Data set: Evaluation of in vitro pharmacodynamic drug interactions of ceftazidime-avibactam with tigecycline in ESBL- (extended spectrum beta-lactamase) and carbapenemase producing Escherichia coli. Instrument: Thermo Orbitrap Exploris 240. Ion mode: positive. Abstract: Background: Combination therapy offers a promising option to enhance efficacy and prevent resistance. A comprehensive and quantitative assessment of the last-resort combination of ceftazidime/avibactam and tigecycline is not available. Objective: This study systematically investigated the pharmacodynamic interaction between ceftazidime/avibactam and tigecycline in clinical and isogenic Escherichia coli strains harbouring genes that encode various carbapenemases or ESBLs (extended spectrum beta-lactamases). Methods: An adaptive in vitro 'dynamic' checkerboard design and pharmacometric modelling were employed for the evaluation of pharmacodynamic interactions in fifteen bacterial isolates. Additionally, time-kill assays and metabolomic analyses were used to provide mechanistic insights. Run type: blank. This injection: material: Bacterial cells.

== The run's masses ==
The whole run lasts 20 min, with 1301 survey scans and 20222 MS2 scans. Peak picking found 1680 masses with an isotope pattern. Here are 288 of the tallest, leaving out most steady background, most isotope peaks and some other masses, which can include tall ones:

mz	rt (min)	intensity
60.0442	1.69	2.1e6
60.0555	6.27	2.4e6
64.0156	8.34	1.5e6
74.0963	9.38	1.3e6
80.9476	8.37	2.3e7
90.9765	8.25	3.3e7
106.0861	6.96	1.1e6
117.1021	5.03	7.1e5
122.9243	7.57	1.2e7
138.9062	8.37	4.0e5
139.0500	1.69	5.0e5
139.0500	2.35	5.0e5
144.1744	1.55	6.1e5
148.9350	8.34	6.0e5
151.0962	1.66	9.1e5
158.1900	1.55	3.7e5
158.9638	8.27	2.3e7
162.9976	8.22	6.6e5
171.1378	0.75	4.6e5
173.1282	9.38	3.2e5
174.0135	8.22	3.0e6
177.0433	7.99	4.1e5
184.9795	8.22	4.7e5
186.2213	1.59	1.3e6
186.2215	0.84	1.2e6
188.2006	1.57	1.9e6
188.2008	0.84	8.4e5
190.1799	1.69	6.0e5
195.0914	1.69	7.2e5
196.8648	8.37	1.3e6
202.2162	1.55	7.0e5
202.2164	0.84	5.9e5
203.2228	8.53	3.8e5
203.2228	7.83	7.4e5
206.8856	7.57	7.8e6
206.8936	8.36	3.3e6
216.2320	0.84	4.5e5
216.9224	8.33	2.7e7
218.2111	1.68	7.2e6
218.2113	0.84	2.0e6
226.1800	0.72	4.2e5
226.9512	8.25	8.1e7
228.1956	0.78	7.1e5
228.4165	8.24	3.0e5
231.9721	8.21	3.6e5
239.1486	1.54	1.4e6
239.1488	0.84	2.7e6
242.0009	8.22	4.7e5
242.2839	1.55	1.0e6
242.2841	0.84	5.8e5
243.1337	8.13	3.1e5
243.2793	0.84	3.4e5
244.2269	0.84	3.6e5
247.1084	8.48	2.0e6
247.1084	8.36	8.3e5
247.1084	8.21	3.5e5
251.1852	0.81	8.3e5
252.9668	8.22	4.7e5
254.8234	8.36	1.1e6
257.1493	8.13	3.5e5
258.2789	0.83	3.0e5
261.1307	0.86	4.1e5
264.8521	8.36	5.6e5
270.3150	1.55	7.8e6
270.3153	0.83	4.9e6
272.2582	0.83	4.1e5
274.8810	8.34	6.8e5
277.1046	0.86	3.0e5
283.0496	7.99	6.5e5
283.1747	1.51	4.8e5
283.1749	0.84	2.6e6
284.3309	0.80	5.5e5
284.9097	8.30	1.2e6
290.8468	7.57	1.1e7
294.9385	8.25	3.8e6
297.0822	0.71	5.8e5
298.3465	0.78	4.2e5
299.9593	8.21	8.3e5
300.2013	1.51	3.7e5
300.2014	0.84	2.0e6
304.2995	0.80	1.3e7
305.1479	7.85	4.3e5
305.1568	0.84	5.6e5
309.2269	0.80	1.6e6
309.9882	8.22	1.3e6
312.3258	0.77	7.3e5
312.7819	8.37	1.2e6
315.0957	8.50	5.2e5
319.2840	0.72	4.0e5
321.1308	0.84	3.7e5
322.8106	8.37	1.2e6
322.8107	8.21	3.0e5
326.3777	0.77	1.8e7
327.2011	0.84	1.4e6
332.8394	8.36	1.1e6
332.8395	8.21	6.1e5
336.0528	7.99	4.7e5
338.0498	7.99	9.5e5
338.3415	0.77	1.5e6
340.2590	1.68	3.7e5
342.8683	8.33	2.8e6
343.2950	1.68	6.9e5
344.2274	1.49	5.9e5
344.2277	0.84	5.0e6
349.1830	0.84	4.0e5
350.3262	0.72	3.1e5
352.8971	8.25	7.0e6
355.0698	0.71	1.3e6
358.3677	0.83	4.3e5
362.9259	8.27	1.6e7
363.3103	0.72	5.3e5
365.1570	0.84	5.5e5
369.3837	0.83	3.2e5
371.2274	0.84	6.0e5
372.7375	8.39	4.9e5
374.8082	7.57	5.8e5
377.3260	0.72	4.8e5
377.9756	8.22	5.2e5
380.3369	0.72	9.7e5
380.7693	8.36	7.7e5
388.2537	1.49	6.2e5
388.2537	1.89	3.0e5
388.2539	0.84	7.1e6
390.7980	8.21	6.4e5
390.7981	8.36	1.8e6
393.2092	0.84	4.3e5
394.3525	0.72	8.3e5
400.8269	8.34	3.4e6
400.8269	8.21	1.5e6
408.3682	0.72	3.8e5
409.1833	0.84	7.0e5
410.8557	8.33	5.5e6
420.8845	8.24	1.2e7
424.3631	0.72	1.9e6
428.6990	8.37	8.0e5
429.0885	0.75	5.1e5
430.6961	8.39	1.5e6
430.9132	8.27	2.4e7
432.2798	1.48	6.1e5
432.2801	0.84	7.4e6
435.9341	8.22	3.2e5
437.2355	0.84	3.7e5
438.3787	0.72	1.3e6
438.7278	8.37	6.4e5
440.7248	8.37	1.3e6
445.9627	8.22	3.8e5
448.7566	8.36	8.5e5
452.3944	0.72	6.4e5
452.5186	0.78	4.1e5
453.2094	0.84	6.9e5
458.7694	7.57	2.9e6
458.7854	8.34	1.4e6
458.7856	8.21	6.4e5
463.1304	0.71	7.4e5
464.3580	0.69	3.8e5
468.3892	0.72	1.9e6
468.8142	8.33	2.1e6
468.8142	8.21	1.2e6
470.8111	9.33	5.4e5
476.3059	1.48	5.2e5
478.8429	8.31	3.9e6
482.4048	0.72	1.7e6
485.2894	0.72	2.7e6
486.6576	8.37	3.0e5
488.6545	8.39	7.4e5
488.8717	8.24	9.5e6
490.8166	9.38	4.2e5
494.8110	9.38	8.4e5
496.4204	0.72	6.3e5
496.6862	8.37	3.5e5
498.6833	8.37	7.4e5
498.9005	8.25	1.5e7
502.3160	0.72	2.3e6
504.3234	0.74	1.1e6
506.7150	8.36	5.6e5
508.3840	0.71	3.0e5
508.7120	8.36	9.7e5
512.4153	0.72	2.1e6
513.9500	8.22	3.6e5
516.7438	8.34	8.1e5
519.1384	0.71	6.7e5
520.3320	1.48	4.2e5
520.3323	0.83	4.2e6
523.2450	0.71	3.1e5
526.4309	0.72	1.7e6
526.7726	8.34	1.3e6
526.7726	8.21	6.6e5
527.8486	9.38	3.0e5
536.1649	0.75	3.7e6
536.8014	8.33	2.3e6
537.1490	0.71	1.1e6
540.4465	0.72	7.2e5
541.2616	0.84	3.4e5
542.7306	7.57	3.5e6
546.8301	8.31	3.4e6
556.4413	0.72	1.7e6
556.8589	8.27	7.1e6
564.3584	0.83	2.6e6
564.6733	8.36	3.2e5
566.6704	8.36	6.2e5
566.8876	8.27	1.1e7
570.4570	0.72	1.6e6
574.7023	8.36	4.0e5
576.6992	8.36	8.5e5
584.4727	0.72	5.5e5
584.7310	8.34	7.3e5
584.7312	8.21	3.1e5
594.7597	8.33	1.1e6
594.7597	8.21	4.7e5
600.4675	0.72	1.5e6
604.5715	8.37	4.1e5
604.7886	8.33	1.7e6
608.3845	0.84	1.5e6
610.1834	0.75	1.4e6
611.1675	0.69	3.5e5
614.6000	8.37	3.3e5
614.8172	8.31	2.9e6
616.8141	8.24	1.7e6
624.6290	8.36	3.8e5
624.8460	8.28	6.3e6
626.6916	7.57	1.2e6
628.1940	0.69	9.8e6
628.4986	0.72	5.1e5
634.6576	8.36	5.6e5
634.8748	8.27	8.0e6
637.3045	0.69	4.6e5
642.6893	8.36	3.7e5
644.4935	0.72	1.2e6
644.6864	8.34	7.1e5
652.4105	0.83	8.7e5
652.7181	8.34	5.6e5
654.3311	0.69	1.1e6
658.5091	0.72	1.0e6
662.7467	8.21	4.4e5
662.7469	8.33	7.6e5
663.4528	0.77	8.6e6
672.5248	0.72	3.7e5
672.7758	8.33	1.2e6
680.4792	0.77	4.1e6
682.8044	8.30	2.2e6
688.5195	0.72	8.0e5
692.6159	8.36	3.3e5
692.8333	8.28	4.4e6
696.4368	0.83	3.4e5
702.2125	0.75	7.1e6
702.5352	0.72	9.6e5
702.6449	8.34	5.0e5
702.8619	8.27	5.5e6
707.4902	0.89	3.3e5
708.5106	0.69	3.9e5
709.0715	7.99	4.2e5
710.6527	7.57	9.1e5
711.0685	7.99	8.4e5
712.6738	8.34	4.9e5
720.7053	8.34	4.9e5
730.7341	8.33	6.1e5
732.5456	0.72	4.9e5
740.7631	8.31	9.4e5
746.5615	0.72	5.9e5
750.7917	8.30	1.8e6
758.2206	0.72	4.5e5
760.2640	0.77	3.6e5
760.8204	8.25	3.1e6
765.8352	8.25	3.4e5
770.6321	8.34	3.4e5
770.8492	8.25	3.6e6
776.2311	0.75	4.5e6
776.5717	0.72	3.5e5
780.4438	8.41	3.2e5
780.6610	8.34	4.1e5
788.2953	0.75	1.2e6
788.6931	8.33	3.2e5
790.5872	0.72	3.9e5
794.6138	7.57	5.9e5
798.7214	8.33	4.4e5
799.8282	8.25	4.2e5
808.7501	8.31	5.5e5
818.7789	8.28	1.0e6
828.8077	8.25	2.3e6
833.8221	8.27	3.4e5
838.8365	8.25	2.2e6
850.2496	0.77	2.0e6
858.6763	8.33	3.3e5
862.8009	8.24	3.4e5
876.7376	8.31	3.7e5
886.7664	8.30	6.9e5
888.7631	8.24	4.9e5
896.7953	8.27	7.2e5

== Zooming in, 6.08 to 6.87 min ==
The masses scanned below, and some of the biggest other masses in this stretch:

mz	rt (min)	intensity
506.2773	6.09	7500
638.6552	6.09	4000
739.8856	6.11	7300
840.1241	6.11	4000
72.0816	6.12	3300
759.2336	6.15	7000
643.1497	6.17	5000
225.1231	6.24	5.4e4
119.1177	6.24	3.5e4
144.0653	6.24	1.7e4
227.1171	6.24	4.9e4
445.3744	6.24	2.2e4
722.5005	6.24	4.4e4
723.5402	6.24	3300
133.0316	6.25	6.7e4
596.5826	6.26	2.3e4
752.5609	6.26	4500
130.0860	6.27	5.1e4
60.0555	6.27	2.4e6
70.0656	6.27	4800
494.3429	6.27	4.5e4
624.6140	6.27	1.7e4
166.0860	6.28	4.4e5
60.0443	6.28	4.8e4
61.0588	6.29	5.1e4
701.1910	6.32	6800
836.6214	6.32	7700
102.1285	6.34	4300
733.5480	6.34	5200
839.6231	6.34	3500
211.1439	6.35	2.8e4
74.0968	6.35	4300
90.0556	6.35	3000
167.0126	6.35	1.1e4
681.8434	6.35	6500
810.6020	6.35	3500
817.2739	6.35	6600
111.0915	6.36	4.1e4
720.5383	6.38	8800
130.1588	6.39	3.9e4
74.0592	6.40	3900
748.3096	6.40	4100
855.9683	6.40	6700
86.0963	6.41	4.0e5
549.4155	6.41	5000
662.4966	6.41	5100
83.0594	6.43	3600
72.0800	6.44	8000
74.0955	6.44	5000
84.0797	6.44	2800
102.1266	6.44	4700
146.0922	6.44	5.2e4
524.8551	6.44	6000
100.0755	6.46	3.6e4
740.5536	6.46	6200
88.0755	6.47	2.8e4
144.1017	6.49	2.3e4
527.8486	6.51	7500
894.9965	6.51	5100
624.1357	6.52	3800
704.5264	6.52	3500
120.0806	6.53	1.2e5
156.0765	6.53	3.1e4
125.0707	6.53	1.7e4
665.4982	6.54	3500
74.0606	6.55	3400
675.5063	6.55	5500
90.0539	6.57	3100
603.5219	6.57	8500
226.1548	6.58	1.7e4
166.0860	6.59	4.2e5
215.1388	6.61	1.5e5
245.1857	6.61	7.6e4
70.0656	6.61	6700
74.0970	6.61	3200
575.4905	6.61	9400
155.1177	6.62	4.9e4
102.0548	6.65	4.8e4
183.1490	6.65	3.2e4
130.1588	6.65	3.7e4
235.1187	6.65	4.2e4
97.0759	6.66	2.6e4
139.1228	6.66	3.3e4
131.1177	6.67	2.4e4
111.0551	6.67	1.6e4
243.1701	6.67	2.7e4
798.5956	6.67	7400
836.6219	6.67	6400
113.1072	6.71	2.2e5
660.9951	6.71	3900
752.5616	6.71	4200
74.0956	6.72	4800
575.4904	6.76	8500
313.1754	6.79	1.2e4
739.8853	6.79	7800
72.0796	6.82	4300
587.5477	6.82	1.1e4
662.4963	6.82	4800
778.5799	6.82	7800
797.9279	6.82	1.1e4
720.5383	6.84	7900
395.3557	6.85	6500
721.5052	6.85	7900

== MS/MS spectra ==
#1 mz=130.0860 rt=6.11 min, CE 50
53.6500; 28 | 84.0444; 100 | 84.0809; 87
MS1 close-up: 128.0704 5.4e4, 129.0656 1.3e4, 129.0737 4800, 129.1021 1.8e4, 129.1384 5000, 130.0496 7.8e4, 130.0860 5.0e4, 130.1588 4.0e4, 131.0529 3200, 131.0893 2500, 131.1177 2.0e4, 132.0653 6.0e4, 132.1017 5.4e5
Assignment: [M+H]+ of C6H11NO2; best candidate, uncertain: Pipecolic acid, O=C(O)C1CCCCN1. Confidence 0.70. Class: Carboxylic acids and derivatives. The spectrum may be mixed.
Peak assignments:
  84.0444: C4H6NO+ (C2H6O lost)
  84.0809: C5H10N+ (CH2O2 lost)
Possible structures for C6H11NO2 [M+H]+ (probability):
  Pipecolic acid, O=C(O)C1CCCCN1 (70%)
  none of these (30%)

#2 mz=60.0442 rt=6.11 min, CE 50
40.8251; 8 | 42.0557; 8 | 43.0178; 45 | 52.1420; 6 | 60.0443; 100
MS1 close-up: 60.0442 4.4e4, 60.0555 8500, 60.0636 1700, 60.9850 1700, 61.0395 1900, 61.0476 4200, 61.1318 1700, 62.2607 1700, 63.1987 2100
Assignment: Composition C2H6NO+; not identified further. Confidence 0.99.
Peak assignments:
  43.0178: C2H3O+ (NH3 lost)
  60.0443: C2H6NO+ (precursor)

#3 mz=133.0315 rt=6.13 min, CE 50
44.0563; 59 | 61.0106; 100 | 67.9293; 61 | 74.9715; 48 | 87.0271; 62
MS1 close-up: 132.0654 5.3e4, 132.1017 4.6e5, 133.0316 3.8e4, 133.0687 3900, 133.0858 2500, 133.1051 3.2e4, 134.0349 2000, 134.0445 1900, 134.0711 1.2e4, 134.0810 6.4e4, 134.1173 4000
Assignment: Ion C5H9O2S+, likely [M+H]+ of C5H8O2S; structure open. Some main peaks are unassigned, so the spectrum may be mixed. The spectrum may be mixed.

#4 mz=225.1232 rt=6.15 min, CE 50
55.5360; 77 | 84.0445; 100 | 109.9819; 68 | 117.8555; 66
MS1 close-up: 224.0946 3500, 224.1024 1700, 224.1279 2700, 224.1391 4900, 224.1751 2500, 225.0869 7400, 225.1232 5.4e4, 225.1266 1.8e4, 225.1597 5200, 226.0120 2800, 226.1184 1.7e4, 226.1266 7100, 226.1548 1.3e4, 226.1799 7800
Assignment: Composition C11H17N2O3+; not identified further. A better scan would help confirm this. Some main peaks are unassigned, so the spectrum may be mixed.

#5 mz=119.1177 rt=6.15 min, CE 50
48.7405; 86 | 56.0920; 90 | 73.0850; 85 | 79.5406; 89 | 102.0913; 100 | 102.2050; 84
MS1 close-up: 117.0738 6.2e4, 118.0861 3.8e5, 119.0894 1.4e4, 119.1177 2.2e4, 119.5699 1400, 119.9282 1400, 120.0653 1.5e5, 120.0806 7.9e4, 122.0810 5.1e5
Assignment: Ion C5H15N2O+, likely [M+H]+ of C5H14N2O; structure open. Some main peaks are unassigned, so the spectrum may be mixed.

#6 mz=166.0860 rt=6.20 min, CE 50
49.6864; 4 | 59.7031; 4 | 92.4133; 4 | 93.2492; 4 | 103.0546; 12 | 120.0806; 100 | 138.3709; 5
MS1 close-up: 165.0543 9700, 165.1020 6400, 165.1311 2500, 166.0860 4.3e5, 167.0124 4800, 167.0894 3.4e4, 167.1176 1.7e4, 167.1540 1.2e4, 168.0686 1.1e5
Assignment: Likely Phenylalanine, NC(Cc1ccccc1)C(=O)O (C9H11NO2, [M+H]+). A better scan would help confirm this. Confidence 0.89.
Peak assignments:
  103.0546: C8H7+ (CH5NO2 lost)
  120.0806: C8H10N+ phenylalanine immonium
Possible structures for C9H11NO2 [M+H]+ (probability):
  Phenylalanine, NC(Cc1ccccc1)C(=O)O (89%)
  none of these (11%)

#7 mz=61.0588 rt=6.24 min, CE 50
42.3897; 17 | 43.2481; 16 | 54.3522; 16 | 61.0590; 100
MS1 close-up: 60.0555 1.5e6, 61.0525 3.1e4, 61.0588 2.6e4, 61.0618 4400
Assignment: Composition CH6N3+; not identified further. What was isolated is the M+1 isotope of that ion. The spectrum may be mixed.

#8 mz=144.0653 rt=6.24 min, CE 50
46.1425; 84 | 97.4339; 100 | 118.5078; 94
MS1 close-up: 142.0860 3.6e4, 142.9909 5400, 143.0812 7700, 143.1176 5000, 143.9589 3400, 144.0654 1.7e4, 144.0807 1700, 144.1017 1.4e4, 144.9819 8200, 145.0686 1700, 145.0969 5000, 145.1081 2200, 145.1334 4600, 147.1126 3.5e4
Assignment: Composition C6H10NO3+; not identified further. A better scan would help confirm this. Some main peaks are unassigned, so the spectrum may be mixed. The spectrum may be mixed.

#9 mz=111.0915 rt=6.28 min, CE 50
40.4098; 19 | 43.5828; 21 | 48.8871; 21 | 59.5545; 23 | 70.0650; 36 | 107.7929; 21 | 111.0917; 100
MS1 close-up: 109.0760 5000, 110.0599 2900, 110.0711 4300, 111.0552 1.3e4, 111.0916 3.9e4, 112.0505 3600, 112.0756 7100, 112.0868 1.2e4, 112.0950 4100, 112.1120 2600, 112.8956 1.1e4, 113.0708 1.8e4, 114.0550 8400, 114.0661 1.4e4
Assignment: Composition C6H11N2+; not identified further. Another ion of the same compound would help confirm this.

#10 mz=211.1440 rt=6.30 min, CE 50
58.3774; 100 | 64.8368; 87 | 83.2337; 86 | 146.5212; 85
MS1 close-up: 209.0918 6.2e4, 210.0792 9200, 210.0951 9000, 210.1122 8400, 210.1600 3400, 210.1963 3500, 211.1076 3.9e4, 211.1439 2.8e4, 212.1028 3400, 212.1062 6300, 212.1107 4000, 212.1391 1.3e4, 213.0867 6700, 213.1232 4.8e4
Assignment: Composition C11H19N2O2+; not identified further. A better scan would help confirm this. Some main peaks are unassigned, so the spectrum may be mixed. The spectrum may be mixed.

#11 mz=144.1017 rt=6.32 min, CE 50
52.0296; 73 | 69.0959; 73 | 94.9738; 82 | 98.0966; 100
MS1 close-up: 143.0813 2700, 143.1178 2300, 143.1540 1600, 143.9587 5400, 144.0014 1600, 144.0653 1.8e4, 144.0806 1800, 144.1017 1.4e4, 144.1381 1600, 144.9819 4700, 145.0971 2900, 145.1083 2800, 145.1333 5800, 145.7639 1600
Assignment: Composition C7H14NO2+; not identified further. The spectrum may be mixed.

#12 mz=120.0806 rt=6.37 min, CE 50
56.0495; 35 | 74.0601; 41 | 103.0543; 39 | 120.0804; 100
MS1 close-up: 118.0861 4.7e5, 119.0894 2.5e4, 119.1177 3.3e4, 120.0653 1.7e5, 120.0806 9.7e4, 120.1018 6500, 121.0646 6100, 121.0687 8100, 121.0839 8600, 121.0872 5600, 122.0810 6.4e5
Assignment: Composition C8H10N+; not identified further. Confidence 0.98. The spectrum may be mixed.
Peak assignments:
  56.0495: C3H6N+ (C5H4 lost)
  103.0543: C8H7+ (NH3 lost)
  120.0804: C8H10N+ (precursor)

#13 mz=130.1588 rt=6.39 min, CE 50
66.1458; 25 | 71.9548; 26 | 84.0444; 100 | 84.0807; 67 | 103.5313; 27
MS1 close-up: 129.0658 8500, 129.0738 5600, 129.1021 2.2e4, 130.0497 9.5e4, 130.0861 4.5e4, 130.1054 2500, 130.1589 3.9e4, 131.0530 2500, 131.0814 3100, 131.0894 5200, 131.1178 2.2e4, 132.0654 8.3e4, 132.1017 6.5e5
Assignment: Ion formula probably C8H20N+. Some main peaks are unassigned, so the spectrum may be mixed. The spectrum may be mixed.

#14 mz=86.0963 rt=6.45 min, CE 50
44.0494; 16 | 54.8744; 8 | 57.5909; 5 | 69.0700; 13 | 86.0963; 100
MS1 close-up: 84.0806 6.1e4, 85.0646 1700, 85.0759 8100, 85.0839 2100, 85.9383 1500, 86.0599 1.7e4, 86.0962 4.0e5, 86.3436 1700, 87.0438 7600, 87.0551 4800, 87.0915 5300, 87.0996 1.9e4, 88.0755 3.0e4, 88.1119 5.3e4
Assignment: Ion C5H12N+, likely [M+H]+ of C5H11N; structure open. Confidence 0.88.
Peak assignments:
  44.0494: C2H6N+ (C3H6 lost)
  69.0700: C5H9+ (NH3 lost)
  86.0963: C5H12N+ (precursor)
Possible structures (probability):
  Piperidine, C1CCNCC1 as [M+H]+ (8%)
  4-aminopentan-2-ol, CC(N)CC(C)O as [M+H-H2O]+ (5%)
  3-methylbutan-1-imine, CC(C)CC=N as [M+H]+ (3%)
  none of these (84%)

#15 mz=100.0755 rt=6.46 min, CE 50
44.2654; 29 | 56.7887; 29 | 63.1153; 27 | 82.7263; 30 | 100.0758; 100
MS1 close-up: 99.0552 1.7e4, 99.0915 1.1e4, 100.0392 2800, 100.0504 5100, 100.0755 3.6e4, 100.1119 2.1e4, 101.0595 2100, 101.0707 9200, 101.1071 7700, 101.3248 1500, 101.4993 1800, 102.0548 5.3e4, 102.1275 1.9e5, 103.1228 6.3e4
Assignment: Composition C5H10NO+; not identified further. A better scan would help confirm this. Some main peaks are unassigned, so the spectrum may be mixed.

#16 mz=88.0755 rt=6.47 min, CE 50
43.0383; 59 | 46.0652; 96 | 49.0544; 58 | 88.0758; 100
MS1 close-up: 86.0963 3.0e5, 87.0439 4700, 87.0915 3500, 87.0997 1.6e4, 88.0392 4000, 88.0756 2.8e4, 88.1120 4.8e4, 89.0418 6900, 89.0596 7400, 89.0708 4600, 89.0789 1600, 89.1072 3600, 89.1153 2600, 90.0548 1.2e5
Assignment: Ion formula probably C4H10NO+. The spectrum may be mixed.

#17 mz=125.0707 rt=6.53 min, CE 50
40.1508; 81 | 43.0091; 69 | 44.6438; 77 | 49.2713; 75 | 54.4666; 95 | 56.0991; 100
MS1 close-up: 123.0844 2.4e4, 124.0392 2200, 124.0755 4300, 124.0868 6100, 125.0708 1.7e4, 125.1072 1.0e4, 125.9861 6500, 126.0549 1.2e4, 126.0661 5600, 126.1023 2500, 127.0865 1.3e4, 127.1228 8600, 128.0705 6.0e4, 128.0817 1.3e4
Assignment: Ion formula probably C6H9N2O+. Possibly formed in the source. Some main peaks are unassigned, so the spectrum may be mixed.

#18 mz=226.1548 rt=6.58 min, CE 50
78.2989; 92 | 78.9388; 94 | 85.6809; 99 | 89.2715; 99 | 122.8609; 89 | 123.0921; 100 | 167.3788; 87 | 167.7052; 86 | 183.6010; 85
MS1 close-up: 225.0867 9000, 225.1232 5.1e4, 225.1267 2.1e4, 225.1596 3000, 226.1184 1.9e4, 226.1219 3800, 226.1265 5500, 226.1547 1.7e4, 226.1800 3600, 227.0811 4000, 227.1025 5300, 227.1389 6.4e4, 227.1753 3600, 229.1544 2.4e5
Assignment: Composition C11H20N3O2+; not identified further. A better scan would help confirm this. Some main peaks are unassigned, so the spectrum may be mixed. The spectrum may be mixed.

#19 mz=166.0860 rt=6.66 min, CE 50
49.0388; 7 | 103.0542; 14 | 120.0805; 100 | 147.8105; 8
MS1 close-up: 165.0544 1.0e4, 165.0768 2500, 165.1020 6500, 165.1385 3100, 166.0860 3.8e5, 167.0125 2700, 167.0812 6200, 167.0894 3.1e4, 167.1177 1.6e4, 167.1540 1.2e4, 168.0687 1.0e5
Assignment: Ion C9H12NO2+, likely [M+H]+ of C9H11NO2; structure open. Confidence 0.91.
Peak assignments:
  103.0542: C8H7+ (CH5NO2 lost)
  120.0805: C8H10N+ (CH2O2 lost)
Possible structures for C9H11NO2 [M+H]+ (probability):
  Phenylalanine, NC(Cc1ccccc1)C(=O)O (26%)
  none of these (74%)

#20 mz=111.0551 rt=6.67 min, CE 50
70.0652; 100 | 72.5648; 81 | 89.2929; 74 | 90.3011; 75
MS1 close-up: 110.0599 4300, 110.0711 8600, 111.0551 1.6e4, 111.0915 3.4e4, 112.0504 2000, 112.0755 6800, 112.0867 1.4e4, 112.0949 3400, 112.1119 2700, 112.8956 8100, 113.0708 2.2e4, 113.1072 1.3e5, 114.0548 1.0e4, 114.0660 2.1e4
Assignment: Ion formula probably C5H7N2O+. Possibly formed in the source. Some main peaks are unassigned, so the spectrum may be mixed. The spectrum may be mixed.

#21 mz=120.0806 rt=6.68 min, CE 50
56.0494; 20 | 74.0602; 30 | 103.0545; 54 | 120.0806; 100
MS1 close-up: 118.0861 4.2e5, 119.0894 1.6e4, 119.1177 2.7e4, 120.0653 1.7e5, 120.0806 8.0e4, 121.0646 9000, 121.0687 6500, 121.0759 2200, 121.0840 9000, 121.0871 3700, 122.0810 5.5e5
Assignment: Composition C8H10N+; not identified further. Confidence 0.98.
Peak assignments:
  56.0494: C3H6N+ (C5H4 lost)
  103.0545: C8H7+ (NH3 lost)
  120.0806: C8H10N+ (precursor)

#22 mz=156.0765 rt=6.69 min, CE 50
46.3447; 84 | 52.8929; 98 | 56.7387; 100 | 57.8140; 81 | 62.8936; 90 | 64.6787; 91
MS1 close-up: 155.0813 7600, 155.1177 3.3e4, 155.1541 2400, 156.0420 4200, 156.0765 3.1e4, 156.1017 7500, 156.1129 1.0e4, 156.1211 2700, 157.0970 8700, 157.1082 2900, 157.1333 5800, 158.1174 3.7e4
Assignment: Composition C6H10N3O2+; not identified further. A better scan would help confirm this. Some main peaks are unassigned, so the spectrum may be mixed.

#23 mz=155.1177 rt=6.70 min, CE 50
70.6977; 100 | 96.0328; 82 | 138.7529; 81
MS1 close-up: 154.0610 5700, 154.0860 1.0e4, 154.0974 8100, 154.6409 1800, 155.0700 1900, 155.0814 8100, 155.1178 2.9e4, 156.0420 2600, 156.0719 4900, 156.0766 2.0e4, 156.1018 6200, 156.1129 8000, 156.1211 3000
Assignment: Composition C8H15N2O+; not identified further. A better scan would help confirm this. Some main peaks are unassigned, so the spectrum may be mixed.

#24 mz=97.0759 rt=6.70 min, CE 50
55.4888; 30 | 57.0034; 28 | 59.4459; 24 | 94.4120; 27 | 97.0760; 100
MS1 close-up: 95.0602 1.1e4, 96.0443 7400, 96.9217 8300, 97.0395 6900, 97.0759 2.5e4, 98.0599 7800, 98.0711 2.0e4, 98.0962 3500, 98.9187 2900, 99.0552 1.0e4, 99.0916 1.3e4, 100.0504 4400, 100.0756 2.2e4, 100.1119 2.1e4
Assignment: Composition C5H9N2+; not identified further. A better scan would help confirm this. Some main peaks are unassigned, so the spectrum may be mixed.

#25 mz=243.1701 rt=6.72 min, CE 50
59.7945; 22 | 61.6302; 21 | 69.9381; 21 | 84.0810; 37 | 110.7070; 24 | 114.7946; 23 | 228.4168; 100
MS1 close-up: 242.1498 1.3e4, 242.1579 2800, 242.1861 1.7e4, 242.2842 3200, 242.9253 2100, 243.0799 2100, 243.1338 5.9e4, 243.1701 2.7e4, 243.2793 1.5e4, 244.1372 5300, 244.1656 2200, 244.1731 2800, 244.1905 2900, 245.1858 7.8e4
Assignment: Composition C12H23N2O3+; not identified further. A better scan would help confirm this. Some main peaks are unassigned, so the spectrum may be mixed. The spectrum may be mixed.

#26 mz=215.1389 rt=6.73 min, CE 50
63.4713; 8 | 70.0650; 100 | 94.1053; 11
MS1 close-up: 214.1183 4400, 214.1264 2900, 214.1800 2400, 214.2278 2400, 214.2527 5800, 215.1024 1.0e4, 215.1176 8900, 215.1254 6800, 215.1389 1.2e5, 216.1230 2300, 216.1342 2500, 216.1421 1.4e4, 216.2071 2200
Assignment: Likely H-Pro-Val-OH, CC(C)C(NC(=O)C1CCCN1)C(=O)O or a close isomer (C10H18N2O3, [M+H]+). A better scan would help confirm this. Confidence 0.73.
Peak assignments:
  70.0650: C4H8N+ (C6H11NO3 lost)

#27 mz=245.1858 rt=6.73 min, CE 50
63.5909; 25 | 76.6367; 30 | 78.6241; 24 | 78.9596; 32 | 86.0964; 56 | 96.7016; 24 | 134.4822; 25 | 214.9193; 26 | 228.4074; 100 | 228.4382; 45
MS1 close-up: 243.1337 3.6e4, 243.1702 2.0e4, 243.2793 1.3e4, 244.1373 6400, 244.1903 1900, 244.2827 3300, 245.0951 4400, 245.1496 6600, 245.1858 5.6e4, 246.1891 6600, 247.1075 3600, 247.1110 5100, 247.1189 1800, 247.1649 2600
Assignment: Composition C12H25N2O3+; not identified further. A better scan would help confirm this. Some main peaks are unassigned, so the spectrum may be mixed.

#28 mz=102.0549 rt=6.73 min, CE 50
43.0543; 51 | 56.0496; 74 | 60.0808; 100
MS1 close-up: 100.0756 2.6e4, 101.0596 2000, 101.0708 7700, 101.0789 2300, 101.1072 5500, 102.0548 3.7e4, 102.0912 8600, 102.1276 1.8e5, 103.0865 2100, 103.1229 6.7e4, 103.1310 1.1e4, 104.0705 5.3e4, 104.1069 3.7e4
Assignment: Ion C4H8NO2+, likely [M+H]+ of C4H7NO2; structure open. Confidence 0.75. The spectrum may be mixed.
Peak assignments:
  43.0543: C3H7+ (CHNO2 lost)
  56.0496: C3H6N+ (CH2O2 lost)

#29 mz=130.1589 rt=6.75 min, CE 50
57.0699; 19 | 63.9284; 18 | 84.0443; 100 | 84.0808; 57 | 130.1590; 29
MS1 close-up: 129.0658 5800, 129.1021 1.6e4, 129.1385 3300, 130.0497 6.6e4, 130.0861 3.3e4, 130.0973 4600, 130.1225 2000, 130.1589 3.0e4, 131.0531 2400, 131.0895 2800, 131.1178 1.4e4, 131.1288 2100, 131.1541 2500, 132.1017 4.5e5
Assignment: Ion formula probably C8H20N+. A better scan would help confirm this. Some main peaks are unassigned, so the spectrum may be mixed. The spectrum may be mixed.

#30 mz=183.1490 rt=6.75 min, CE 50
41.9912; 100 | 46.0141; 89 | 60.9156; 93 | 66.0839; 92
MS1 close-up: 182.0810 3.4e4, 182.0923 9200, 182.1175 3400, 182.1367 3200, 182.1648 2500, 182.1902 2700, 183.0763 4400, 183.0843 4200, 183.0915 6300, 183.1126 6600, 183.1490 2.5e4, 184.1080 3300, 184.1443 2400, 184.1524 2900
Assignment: Ion formula probably C10H19N2O+. Possibly formed in the source. Some main peaks are unassigned, so the spectrum may be mixed.

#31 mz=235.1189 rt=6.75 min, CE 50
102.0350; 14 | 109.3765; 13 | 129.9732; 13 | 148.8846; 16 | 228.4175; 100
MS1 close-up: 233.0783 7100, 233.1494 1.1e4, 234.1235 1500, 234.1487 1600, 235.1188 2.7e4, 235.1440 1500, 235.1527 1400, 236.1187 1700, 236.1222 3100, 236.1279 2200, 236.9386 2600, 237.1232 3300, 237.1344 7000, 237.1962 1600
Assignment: Composition C11H15N4O2+; not identified further. A better scan would help confirm this. Some main peaks are unassigned, so the spectrum may be mixed.

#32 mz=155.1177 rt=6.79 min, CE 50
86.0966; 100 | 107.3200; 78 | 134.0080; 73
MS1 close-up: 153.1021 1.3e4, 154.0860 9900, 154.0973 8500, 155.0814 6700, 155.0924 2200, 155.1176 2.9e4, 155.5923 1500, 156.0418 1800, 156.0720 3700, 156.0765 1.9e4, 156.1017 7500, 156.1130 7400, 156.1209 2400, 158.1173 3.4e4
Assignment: Composition C8H15N2O+; not identified further. A better scan would help confirm this. Some main peaks are unassigned, so the spectrum may be mixed.

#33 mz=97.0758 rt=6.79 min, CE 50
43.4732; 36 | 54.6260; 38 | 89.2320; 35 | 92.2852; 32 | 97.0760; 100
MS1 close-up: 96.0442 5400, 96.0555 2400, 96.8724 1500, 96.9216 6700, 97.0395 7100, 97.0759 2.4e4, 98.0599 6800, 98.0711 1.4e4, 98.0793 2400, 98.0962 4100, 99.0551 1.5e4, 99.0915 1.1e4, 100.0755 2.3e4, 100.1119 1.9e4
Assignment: Composition C5H9N2+; not identified further. Another ion of the same compound would help confirm this. Some main peaks are unassigned, so the spectrum may be mixed.

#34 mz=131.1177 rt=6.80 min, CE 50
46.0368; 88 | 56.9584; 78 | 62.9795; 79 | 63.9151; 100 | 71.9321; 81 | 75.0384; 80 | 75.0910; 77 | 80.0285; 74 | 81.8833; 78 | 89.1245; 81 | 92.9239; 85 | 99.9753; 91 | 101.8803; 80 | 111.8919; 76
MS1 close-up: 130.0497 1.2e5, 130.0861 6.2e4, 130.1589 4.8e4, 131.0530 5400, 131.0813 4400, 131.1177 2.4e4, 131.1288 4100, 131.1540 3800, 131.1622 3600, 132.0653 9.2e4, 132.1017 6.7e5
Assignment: Composition C6H15N2O+; not identified further. A better scan would help confirm this. Some main peaks are unassigned, so the spectrum may be mixed. The spectrum may be mixed.

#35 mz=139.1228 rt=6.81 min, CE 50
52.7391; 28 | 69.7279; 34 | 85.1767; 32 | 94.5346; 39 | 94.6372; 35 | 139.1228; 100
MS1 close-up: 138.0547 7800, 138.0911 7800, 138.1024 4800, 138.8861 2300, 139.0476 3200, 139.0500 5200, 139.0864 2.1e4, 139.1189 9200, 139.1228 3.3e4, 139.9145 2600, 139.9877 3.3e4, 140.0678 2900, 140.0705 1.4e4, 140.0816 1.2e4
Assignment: Ion formula probably C8H15N2+. Possibly formed in the source. Some main peaks are unassigned, so the spectrum may be mixed. The spectrum may be mixed.

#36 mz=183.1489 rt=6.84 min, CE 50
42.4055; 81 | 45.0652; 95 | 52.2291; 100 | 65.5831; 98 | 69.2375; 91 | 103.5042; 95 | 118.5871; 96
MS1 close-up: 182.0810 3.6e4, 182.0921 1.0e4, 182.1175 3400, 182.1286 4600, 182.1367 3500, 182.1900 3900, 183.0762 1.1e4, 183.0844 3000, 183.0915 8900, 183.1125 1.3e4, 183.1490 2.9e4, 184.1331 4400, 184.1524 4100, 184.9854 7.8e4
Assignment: Composition C10H19N2O+; not identified further. A better scan would help confirm this. Some main peaks are unassigned, so the spectrum may be mixed. The spectrum may be mixed.

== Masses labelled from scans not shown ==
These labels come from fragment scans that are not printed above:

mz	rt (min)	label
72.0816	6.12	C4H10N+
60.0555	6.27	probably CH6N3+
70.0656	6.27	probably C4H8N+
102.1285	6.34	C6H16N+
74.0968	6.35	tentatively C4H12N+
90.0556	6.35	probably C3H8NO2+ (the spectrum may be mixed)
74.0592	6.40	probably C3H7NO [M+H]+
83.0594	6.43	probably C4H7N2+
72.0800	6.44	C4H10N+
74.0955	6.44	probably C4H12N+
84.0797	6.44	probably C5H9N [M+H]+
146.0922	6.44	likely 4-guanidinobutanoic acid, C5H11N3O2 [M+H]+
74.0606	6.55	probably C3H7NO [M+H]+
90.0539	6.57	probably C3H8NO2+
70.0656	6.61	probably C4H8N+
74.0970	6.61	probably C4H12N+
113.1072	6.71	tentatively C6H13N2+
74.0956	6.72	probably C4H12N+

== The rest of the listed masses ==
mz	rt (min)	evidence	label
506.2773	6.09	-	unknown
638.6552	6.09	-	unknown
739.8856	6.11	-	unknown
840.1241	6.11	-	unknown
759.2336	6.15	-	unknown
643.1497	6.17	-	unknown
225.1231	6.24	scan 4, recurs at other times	probably C11H17N2O3+ (the spectrum may be mixed) (perhaps background, or a peak's tail)
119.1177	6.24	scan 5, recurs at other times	probably C5H14N2O [M+H]+ (the spectrum may be mixed) (perhaps background, or a peak's tail)
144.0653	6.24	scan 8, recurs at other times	probably C6H10NO3+ (the spectrum may be mixed) (perhaps background, or a peak's tail)
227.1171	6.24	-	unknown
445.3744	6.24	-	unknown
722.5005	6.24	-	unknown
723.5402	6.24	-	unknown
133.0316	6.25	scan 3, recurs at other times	probably C5H8O2S [M+H]+ (the spectrum may be mixed) (perhaps background, or a peak's tail)
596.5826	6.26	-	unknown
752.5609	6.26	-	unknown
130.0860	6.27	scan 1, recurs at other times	tentatively Pipecolic acid, C6H11NO2 [M+H]+ (the spectrum may be mixed) (perhaps background, or a peak's tail)
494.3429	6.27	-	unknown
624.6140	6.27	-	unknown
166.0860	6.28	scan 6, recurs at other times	likely Phenylalanine, C9H11NO2 [M+H]+ (perhaps background, or a peak's tail)
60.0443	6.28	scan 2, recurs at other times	C2H6NO+ (perhaps background, or a peak's tail)
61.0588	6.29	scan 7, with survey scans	probably an isotope peak of 60.0555
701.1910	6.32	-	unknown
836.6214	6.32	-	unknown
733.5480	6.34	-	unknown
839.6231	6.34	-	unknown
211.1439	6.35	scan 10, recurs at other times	probably C11H19N2O2+ (the spectrum may be mixed) (perhaps background, or a peak's tail)
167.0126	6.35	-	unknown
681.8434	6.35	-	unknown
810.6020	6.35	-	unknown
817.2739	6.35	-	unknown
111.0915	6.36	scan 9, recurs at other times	probably C6H11N2+ (perhaps background, or a peak's tail)
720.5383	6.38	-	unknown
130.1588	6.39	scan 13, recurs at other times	tentatively C8H20N+ (the spectrum may be mixed) (perhaps background, or a peak's tail)
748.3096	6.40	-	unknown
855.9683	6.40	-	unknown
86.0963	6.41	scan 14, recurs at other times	probably C5H11N [M+H]+ (perhaps background, or a peak's tail)
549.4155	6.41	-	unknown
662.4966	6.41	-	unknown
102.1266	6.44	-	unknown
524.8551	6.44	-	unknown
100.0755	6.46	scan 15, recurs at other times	probably C5H10NO+ (the spectrum may be mixed) (perhaps background, or a peak's tail)
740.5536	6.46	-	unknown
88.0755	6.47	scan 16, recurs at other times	tentatively C4H10NO+ (the spectrum may be mixed) (perhaps background, or a peak's tail)
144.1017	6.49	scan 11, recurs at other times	probably C7H14NO2+ (the spectrum may be mixed) (perhaps background, or a peak's tail)
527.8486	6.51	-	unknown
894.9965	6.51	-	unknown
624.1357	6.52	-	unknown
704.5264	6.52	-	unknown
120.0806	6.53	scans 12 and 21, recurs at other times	C8H10N+ (the spectrum may be mixed) (perhaps background, or a peak's tail)
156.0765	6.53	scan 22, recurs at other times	probably C6H10N3O2+ (the spectrum may be mixed) (perhaps background, or a peak's tail)
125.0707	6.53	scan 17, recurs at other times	tentatively C6H9N2O+ (the spectrum may be mixed) (perhaps background, or a peak's tail)
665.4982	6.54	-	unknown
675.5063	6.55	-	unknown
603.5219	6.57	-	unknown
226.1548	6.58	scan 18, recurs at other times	probably C11H20N3O2+ (the spectrum may be mixed) (perhaps background, or a peak's tail)
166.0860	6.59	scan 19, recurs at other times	probably C9H11NO2 [M+H]+ (perhaps background, or a peak's tail)
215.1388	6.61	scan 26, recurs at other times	likely H-Pro-Val-OH or an isomer, C10H18N2O3 [M+H]+ (perhaps background, or a peak's tail)
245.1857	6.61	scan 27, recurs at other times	probably C12H25N2O3+ (the spectrum may be mixed) (perhaps background, or a peak's tail)
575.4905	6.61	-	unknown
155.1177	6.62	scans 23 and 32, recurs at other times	probably C8H15N2O+ (the spectrum may be mixed) (perhaps background, or a peak's tail)
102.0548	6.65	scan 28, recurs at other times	probably C4H7NO2 [M+H]+ (the spectrum may be mixed) (perhaps background, or a peak's tail)
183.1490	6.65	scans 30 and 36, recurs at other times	tentatively C10H19N2O+ (the spectrum may be mixed) (perhaps background, or a peak's tail)
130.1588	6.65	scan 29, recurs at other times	tentatively C8H20N+ (the spectrum may be mixed) (perhaps background, or a peak's tail)
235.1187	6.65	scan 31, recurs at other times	probably C11H15N4O2+ (the spectrum may be mixed) (perhaps background, or a peak's tail)
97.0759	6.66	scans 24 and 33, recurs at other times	probably C5H9N2+ (the spectrum may be mixed) (perhaps background, or a peak's tail)
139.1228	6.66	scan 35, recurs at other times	tentatively C8H15N2+ (the spectrum may be mixed) (perhaps background, or a peak's tail)
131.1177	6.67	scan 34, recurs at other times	probably C6H15N2O+ (the spectrum may be mixed) (perhaps background, or a peak's tail)
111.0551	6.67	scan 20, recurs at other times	tentatively C5H7N2O+ (the spectrum may be mixed) (perhaps background, or a peak's tail)
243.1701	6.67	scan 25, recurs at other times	probably C12H23N2O3+ (the spectrum may be mixed) (perhaps background, or a peak's tail)
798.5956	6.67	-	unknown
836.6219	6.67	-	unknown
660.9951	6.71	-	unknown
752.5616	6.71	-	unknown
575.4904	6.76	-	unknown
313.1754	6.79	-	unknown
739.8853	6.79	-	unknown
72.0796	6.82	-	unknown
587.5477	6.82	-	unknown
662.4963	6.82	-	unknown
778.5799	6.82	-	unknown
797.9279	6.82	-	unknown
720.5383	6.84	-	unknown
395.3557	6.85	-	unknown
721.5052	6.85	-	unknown